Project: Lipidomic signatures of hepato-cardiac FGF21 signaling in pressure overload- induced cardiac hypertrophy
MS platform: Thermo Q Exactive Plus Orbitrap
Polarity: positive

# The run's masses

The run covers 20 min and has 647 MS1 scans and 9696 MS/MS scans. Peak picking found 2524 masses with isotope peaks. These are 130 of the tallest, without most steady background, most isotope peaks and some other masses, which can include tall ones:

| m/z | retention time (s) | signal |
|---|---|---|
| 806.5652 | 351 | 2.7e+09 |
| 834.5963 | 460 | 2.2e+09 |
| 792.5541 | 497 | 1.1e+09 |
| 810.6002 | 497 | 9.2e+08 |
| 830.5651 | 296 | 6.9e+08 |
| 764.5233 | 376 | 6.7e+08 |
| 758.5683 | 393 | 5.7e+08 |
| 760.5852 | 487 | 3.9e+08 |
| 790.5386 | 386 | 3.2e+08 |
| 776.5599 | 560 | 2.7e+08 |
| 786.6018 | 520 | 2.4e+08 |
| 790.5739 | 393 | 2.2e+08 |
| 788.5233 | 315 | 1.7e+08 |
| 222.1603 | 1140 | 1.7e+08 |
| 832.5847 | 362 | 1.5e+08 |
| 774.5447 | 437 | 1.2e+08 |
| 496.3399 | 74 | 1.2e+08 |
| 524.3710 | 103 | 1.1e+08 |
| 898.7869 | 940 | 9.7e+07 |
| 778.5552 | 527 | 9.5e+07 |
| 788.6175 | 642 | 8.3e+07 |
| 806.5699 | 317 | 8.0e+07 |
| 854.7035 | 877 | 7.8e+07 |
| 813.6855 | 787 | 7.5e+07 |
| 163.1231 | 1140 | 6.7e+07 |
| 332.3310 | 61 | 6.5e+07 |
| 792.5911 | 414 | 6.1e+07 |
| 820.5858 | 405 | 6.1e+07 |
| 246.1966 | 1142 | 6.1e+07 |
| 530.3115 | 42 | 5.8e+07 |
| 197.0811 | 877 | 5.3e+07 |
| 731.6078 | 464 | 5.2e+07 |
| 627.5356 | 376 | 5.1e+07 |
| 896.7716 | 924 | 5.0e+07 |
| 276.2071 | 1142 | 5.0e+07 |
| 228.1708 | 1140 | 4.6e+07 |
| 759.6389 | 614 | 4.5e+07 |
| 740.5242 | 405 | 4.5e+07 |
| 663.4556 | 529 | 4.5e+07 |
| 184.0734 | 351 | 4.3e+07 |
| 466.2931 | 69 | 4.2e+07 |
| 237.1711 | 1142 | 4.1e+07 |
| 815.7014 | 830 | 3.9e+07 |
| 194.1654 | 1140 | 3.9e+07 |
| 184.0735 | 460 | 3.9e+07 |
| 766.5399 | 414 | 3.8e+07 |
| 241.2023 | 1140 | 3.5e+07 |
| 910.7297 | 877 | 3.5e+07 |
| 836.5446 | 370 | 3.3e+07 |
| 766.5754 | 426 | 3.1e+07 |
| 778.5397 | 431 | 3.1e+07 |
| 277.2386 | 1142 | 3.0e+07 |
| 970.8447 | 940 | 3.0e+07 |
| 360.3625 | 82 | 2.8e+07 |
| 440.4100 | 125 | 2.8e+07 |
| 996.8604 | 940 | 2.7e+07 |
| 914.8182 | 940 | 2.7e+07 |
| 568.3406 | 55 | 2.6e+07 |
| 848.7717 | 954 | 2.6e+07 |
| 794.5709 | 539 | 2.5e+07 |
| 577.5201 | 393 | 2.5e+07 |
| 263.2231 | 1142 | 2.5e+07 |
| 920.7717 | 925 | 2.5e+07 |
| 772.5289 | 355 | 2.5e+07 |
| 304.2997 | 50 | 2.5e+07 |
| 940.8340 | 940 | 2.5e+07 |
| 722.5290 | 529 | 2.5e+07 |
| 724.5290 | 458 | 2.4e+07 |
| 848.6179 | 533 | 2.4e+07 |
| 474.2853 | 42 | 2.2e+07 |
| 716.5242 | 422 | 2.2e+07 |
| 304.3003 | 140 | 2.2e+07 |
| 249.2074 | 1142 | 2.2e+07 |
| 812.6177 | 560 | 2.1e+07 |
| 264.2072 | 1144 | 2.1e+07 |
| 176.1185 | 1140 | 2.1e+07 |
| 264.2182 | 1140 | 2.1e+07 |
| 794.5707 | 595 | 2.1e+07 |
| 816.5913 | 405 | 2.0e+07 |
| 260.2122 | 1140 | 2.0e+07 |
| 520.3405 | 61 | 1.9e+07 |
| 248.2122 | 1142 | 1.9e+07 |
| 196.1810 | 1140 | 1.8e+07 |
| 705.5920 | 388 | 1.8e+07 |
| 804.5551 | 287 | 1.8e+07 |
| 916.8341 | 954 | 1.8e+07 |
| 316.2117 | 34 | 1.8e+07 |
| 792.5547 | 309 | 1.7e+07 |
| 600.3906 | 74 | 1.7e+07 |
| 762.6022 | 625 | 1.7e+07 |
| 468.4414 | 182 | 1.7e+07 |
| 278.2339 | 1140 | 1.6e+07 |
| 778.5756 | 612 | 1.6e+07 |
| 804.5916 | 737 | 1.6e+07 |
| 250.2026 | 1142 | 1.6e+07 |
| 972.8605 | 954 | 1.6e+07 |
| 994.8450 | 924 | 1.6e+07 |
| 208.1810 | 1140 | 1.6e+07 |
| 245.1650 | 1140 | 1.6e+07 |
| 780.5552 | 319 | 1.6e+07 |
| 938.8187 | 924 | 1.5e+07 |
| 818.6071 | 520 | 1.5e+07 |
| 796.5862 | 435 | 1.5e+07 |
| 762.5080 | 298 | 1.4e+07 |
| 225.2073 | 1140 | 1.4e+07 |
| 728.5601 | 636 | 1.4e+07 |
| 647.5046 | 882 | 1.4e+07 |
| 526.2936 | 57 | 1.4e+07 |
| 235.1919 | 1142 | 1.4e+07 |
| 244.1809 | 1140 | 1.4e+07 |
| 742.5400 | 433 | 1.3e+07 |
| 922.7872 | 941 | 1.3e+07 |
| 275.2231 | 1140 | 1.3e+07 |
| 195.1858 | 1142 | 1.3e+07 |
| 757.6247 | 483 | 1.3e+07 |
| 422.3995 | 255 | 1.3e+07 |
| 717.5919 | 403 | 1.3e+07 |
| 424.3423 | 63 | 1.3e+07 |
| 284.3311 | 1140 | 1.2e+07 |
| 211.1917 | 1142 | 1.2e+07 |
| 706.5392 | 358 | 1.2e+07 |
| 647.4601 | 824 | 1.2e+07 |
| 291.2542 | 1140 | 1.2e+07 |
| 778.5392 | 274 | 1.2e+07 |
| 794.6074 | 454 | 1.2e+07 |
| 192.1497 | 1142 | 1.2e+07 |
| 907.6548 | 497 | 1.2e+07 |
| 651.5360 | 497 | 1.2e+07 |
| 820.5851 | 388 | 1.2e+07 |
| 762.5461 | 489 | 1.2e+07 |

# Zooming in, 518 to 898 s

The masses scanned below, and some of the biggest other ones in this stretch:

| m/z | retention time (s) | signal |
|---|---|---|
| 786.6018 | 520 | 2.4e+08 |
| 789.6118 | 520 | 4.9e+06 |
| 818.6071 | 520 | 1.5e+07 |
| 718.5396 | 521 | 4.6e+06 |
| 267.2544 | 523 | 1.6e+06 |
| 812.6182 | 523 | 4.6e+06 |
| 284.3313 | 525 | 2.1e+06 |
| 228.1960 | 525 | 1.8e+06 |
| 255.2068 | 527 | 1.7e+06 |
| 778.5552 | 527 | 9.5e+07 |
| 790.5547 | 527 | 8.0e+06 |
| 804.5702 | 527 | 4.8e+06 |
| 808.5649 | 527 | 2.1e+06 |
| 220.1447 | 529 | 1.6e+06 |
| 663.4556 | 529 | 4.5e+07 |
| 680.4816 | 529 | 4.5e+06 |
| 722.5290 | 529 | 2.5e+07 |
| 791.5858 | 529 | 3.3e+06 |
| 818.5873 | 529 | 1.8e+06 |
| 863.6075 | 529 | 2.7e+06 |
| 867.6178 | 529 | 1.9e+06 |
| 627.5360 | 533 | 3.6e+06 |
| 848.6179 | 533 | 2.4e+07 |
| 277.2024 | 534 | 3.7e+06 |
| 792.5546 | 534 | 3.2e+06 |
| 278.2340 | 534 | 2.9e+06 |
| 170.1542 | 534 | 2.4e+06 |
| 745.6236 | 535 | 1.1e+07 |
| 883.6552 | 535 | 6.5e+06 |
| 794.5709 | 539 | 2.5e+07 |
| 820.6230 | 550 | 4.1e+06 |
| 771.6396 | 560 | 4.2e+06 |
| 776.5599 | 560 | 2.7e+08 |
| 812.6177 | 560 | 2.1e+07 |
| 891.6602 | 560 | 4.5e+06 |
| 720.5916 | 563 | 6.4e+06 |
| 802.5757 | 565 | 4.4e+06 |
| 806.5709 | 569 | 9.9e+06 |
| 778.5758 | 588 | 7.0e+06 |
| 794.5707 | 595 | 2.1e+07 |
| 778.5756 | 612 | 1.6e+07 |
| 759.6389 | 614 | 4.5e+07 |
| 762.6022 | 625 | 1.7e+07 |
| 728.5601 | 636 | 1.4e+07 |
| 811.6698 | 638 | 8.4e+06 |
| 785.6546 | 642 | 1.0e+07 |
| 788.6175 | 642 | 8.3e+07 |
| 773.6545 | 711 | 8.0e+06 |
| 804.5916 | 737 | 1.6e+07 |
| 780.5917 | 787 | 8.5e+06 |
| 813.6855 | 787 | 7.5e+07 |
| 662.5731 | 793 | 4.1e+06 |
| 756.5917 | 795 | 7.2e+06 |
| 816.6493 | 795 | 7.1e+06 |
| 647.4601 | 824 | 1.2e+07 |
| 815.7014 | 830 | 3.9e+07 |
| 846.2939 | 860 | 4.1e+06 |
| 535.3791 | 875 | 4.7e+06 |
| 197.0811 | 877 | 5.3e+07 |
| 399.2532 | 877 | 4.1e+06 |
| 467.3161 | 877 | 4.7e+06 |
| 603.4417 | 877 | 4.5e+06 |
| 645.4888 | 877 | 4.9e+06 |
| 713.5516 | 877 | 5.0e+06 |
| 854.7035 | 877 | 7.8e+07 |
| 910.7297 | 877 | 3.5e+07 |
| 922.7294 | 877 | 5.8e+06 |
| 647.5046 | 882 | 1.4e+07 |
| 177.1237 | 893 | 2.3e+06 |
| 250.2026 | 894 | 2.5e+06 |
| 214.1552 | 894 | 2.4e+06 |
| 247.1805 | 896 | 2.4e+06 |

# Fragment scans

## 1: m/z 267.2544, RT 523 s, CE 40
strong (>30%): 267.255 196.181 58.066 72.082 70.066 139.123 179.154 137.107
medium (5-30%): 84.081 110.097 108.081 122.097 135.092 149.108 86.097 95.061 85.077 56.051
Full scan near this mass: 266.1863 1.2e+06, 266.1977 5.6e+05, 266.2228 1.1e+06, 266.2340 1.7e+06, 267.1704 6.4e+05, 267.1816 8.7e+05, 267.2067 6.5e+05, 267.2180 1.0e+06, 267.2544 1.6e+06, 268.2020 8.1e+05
By mass alone: 139.123 C8H15N2+, 137.107 C8H13N2+, 72.082 C4H10N+, 70.066 C4H8N+, 58.066 C3H8N+. Commonly read as 70.066 (proline immonium), though other structures fit. Ranked ion formulas (unconfirmed): C15H31N4+ 0.51. The first would be C15H30N4 as [M+H]+. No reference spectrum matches. The spectrum may be mixed.

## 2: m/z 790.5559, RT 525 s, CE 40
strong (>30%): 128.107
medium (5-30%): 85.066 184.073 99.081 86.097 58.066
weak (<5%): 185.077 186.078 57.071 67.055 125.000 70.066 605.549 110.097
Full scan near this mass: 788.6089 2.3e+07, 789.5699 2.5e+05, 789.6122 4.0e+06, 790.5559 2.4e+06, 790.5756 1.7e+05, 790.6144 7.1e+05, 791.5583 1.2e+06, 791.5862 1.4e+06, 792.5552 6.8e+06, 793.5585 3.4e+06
By mass alone: 99.081 C6H11O+, 86.097 C5H12N+, 85.066 C5H9O+, 58.066 C3H8N+. Formula: undetermined. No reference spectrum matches.

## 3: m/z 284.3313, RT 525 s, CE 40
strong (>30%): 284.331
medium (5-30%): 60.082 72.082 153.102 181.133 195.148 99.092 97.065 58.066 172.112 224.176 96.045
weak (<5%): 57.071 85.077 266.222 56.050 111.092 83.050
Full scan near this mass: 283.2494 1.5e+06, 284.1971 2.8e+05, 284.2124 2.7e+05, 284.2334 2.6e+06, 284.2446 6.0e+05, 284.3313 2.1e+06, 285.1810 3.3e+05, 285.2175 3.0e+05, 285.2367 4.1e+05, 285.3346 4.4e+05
By mass alone: 72.082 C4H10N+, 60.082 C3H10N+, 58.066 C3H8N+, 57.071 C4H9+, 56.050 C3H6N+. Formula: undetermined. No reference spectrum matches. The spectrum may be mixed.

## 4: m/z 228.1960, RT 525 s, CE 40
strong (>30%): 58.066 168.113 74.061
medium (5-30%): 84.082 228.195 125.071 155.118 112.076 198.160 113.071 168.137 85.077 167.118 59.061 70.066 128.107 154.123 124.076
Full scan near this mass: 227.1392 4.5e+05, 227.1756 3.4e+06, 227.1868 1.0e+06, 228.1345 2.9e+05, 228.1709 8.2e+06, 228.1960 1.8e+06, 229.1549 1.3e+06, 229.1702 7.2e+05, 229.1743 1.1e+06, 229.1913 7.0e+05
Tentative composition C13H26NO2+. (p = 0.58) The spectrum may be mixed.

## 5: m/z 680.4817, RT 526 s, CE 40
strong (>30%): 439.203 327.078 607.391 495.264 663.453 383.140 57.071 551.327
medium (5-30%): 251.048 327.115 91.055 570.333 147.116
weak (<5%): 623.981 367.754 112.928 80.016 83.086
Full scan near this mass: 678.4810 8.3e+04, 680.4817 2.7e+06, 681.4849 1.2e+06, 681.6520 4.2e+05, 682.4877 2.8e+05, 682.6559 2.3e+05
Composition C42H67NO4P+; not identified further. Another ion of the same compound would help confirm this.

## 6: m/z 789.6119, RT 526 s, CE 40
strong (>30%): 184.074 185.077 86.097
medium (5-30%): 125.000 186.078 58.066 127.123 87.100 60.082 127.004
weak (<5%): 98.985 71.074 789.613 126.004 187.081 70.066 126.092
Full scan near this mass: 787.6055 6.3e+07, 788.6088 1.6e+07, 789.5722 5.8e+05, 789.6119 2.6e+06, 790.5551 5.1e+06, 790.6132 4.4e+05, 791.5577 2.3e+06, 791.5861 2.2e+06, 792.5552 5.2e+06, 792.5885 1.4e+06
Tentative composition C43H86N2O8P+. Another ion of the same compound would help confirm this. (p = 0.75)

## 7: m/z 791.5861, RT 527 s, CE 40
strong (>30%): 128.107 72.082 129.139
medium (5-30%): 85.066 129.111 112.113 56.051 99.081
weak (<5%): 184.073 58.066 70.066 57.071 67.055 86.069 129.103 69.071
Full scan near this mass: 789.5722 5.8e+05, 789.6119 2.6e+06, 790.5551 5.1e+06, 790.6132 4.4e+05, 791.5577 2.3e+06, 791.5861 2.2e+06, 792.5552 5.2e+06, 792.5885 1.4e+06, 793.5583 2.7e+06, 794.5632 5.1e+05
By mass alone: 129.139 C7H17N2+, 112.113 C7H14N+, 99.081 C6H11O+, 85.066 C5H9O+, 72.082 C4H10N+. Formula: undetermined. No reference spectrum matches. The spectrum may be mixed.

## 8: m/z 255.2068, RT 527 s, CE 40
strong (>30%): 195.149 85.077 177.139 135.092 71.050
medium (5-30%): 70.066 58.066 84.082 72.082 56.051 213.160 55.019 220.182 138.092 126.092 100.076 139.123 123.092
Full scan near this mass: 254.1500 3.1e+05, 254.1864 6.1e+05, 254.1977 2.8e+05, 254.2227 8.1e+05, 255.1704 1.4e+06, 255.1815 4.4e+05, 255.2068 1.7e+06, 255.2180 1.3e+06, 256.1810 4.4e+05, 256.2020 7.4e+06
By mass alone: 85.077 C4H9N2+, 84.082 C5H10N+, 72.082 C4H10N+, 71.050 C4H7O+, 70.066 C4H8N+. Commonly read as 84.082 (lysine or pipecolate immonium), 70.066 (proline immonium), though other structures fit. Ranked ion formulas (unconfirmed): C14H27N2O2+ 0.35. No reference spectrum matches. The spectrum may be mixed.

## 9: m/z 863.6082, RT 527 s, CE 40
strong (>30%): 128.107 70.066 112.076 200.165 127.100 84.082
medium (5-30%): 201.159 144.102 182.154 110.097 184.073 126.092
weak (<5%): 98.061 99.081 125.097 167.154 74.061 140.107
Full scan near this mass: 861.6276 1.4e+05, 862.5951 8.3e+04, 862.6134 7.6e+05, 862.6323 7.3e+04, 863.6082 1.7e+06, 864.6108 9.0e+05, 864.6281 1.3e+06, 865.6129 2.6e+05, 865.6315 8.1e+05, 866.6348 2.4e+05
By mass alone: 112.076 C6H10NO+, 110.097 C7H12N+, 84.082 C5H10N+, 70.066 C4H8N+. Commonly read as 84.082 (lysine or pipecolate immonium), 70.066 (proline immonium), though other structures fit. Formula: undetermined. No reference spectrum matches.

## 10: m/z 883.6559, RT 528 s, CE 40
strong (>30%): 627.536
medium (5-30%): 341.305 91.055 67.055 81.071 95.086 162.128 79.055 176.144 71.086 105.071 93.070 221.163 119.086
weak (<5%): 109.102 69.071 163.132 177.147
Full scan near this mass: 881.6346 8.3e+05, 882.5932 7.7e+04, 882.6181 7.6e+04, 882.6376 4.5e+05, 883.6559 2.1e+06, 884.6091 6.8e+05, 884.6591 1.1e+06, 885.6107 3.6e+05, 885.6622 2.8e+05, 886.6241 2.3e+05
By mass alone: 95.086 C7H11+, 91.055 C7H7+, 81.071 C6H9+, 79.055 C6H7+, 67.055 C5H7+. Formula: undetermined. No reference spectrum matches.

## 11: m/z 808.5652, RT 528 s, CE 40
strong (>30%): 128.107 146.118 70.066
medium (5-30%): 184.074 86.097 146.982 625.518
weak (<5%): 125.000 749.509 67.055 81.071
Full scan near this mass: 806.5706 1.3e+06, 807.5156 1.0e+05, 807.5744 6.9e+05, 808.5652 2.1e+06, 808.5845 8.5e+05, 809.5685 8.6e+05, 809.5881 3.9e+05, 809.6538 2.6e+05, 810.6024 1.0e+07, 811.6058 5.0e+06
By mass alone: 86.097 C5H12N+, 70.066 C4H8N+. Commonly read as 70.066 (proline immonium), though other structures fit. Formula: undetermined. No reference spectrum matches.

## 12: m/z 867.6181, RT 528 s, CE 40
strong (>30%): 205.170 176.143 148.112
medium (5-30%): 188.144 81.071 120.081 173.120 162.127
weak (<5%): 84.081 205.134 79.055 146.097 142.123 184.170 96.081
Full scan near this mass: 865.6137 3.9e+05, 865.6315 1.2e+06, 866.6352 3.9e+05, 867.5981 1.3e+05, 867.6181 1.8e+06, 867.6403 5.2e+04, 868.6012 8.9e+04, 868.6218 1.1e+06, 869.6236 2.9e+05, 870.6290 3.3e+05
By mass alone: 148.112 C10H14N+, 81.071 C6H9+. Formula: undetermined. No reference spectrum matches.

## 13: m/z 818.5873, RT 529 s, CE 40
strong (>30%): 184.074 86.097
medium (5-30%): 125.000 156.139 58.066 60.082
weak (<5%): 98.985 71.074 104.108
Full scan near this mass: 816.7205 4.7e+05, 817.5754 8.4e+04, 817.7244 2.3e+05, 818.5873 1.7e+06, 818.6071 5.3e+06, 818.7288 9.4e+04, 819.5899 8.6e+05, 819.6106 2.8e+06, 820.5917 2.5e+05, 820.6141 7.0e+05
Tentatively the lipid PC 36:2;O2 (C44H84NO10P, [M+H]+). (p = 0.66) The spectrum may be mixed.

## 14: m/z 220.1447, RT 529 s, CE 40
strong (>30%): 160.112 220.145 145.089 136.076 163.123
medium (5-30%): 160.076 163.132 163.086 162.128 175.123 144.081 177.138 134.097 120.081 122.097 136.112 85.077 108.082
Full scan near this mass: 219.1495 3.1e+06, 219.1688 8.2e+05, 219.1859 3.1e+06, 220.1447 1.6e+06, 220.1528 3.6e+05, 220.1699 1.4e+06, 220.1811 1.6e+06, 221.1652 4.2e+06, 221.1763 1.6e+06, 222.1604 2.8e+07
Tentative composition C12H18N3O+. (p = 0.58) The spectrum may be mixed.

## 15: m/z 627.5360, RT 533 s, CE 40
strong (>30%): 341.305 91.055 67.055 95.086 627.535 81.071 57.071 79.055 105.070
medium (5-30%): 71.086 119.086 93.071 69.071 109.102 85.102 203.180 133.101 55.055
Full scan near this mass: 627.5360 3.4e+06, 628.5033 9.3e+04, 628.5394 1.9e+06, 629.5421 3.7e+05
Tentative composition C41H71O4+. (p = 0.51)

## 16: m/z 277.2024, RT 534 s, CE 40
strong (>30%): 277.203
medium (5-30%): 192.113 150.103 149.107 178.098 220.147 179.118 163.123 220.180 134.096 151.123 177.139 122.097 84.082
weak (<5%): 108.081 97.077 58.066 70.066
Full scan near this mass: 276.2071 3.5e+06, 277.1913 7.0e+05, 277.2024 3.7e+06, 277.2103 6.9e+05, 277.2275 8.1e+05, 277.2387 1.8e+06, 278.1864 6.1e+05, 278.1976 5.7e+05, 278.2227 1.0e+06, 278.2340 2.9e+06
By mass alone: 151.123 C9H15N2+, 150.103 C8H12N3+, 149.107 C9H13N2+, 108.081 C7H10N+, 84.082 C5H10N+. Commonly read as 84.082 (lysine or pipecolate immonium), though other structures fit. Formula: undetermined. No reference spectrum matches. The spectrum may be mixed.

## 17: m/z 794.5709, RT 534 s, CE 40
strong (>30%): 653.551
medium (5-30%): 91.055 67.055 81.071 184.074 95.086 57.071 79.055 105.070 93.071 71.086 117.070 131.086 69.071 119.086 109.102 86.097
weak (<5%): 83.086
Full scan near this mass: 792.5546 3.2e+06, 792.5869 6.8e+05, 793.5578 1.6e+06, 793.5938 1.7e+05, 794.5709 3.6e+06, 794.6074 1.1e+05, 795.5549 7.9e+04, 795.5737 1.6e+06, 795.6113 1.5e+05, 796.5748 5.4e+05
Composition C45H81NO8P+; not identified further. (p = 1.00) Class: Glycerophospholipids.

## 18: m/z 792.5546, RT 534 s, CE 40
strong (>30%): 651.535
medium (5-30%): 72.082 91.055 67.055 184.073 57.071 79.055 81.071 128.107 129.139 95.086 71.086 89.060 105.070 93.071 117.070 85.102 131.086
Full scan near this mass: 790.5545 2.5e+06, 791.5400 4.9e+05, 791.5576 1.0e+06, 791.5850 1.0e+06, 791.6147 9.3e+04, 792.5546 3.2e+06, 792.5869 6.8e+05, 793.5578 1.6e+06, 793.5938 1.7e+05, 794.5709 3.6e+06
Composition C45H79NO8P+; not identified further. (p = 1.00) Class: Glycerophospholipids.

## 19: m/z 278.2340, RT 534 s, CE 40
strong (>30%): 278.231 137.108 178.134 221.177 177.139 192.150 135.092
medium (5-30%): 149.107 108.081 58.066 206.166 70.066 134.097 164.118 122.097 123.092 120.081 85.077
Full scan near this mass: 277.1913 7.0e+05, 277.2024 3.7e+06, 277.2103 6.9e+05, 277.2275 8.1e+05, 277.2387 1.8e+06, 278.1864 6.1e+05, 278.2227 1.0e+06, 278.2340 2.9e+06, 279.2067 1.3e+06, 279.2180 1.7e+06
By mass alone: 137.108 C8H13N2+, 123.092 C7H11N2+, 85.077 C4H9N2+, 70.066 C4H8N+, 58.066 C3H8N+. Commonly read as 70.066 (proline immonium), though other structures fit. Formula: undetermined. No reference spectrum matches. The spectrum may be mixed.

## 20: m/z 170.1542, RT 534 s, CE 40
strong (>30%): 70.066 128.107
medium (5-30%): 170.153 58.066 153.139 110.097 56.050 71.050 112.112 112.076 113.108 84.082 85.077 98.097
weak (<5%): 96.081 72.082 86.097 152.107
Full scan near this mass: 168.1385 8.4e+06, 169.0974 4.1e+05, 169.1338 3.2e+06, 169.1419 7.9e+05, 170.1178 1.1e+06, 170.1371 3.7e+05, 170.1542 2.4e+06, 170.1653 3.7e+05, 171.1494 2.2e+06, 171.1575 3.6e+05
Neutral losses: C3H6 to 128.107. Likely formula C10H19NO ([M+H]+, ion C10H20NO+). (p = 0.73)

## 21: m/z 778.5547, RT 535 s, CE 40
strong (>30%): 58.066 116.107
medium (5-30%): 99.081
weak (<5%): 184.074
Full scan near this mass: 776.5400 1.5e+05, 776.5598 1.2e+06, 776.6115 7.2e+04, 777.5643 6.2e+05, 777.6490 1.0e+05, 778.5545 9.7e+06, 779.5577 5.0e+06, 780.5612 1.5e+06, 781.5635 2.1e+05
By mass alone: 116.107 C6H14NO+, 99.081 C6H11O+, 58.066 C3H8N+. Formula: undetermined. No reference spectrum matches.

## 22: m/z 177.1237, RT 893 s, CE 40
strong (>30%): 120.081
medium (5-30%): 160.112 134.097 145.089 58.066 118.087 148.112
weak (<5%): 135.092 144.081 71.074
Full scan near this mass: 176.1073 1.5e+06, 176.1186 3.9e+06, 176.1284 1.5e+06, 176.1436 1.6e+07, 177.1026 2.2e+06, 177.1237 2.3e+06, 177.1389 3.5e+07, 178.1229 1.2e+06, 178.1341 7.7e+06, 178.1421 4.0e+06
By mass alone: 118.087 C5H12NO2+, 58.066 C3H8N+. Formula: undetermined. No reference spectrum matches. The spectrum may be mixed.

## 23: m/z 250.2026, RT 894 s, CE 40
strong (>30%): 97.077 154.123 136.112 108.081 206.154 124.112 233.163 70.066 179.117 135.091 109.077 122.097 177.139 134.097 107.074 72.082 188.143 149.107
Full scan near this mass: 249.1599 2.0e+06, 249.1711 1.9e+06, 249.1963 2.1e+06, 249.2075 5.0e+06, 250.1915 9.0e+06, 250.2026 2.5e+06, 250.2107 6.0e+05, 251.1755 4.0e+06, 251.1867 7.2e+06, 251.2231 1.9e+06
By mass alone: 109.077 C6H9N2+, 97.077 C5H9N2+, 72.082 C4H10N+. Ranked ion formulas (unconfirmed): C13H24N5+ 0.15. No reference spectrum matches. The spectrum may be mixed.

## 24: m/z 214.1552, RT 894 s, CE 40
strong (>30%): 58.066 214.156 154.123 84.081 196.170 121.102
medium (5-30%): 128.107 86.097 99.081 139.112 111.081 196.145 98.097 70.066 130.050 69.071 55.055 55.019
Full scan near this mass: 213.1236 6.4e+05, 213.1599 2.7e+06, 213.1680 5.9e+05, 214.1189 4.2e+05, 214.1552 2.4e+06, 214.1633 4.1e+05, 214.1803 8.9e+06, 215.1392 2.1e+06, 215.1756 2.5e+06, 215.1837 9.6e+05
Tentative composition C10H20N3O2+. (p = 0.76) The spectrum may be mixed.

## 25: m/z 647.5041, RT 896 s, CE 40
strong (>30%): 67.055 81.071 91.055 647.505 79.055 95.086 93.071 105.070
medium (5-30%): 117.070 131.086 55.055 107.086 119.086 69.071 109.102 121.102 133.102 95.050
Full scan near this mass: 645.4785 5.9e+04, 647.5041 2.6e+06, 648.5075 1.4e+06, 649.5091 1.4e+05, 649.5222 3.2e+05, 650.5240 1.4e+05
Likely formula C43H68O5 ([M+H-H2O]+, ion C43H67O4+). (p = 0.88)

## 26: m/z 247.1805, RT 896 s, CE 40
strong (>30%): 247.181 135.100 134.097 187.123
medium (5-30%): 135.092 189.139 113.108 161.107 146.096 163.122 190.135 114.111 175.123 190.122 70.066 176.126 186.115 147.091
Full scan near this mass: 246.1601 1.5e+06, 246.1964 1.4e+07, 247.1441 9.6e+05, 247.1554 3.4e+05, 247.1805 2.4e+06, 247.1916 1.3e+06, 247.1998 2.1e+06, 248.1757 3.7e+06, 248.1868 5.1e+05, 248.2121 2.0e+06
Tentative composition C15H23N2O+. Another ion of the same compound would help confirm this. (p = 0.68) The spectrum may be mixed.

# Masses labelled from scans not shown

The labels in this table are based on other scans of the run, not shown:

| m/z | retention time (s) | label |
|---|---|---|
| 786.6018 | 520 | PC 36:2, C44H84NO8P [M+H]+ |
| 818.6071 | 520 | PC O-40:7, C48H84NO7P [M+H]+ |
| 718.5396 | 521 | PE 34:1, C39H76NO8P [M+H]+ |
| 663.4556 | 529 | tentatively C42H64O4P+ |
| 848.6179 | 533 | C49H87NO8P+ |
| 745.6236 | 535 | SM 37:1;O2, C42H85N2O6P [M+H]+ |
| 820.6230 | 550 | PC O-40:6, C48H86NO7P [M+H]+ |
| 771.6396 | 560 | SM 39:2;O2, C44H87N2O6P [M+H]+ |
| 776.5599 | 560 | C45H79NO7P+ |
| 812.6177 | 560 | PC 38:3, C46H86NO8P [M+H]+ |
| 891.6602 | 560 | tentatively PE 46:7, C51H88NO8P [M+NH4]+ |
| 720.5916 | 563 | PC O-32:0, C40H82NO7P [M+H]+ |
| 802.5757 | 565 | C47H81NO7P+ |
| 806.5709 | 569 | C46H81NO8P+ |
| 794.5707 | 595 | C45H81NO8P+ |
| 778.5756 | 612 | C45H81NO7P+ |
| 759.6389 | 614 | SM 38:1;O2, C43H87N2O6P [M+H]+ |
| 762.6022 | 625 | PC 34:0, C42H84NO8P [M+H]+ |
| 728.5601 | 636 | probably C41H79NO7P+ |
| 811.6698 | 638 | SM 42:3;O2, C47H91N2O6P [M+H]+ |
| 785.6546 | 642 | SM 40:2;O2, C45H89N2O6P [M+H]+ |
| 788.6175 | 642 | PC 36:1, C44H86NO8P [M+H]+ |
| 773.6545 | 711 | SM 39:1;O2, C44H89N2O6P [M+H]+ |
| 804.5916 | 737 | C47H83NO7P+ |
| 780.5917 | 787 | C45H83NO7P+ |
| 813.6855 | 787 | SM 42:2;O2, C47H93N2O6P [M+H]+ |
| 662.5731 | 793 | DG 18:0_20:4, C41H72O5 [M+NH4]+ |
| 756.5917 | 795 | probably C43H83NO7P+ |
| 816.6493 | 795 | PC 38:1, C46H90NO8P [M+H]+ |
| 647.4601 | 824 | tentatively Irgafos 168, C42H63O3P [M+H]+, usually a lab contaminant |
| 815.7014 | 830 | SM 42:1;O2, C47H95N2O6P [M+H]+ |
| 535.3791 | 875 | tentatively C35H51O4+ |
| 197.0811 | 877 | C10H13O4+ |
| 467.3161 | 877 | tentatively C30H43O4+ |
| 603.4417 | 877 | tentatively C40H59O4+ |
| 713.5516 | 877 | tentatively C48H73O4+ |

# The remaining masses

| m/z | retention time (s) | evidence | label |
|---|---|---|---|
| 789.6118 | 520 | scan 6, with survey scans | probably an isotope peak of 786.6018, and not the ion that its scan alone suggests |
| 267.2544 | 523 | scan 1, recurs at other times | unlabelled (perhaps background, or a peak's tail) |
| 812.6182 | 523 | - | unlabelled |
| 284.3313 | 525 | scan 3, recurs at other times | unlabelled (perhaps background, or a peak's tail) |
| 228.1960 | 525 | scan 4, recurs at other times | tentatively C13H26NO2+ (the spectrum may be mixed) (perhaps background, or a peak's tail) |
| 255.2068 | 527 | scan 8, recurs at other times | unlabelled (perhaps background, or a peak's tail) |
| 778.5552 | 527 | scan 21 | unlabelled |
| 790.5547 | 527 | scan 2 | unlabelled |
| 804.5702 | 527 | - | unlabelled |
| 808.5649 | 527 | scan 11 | unlabelled |
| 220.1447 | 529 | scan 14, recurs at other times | tentatively C12H18N3O+ (the spectrum may be mixed) (perhaps background, or a peak's tail) |
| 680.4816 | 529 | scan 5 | probably C42H67NO4P+ |
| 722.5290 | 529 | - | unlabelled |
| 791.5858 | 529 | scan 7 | unlabelled |
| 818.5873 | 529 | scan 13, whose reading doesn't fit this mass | unlabelled |
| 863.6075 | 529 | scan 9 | unlabelled |
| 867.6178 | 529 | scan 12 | unlabelled |
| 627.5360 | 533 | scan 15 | tentatively C41H71O4+ |
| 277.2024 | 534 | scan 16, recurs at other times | unlabelled (perhaps background, or a peak's tail) |
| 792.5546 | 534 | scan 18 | C45H79NO8P+ |
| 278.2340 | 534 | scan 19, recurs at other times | unlabelled (perhaps background, or a peak's tail) |
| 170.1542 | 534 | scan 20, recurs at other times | probably C10H19NO [M+H]+ (perhaps background, or a peak's tail) |
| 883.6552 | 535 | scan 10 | unlabelled |
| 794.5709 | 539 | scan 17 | C45H81NO8P+ |
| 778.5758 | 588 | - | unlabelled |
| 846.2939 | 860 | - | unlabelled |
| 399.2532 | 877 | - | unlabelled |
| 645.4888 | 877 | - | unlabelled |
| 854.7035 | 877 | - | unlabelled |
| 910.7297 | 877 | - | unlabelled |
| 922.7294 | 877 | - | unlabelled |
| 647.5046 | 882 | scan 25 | probably C43H68O5 [M+H-H2O]+ |
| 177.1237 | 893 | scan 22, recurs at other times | unlabelled (perhaps background, or a peak's tail) |
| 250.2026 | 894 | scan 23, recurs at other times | unlabelled (perhaps background, or a peak's tail) |
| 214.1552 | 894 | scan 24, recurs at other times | tentatively C10H20N3O2+ (the spectrum may be mixed) (perhaps background, or a peak's tail) |
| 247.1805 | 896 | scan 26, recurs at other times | tentatively C15H23N2O+ (the spectrum may be mixed) (perhaps background, or a peak's tail) |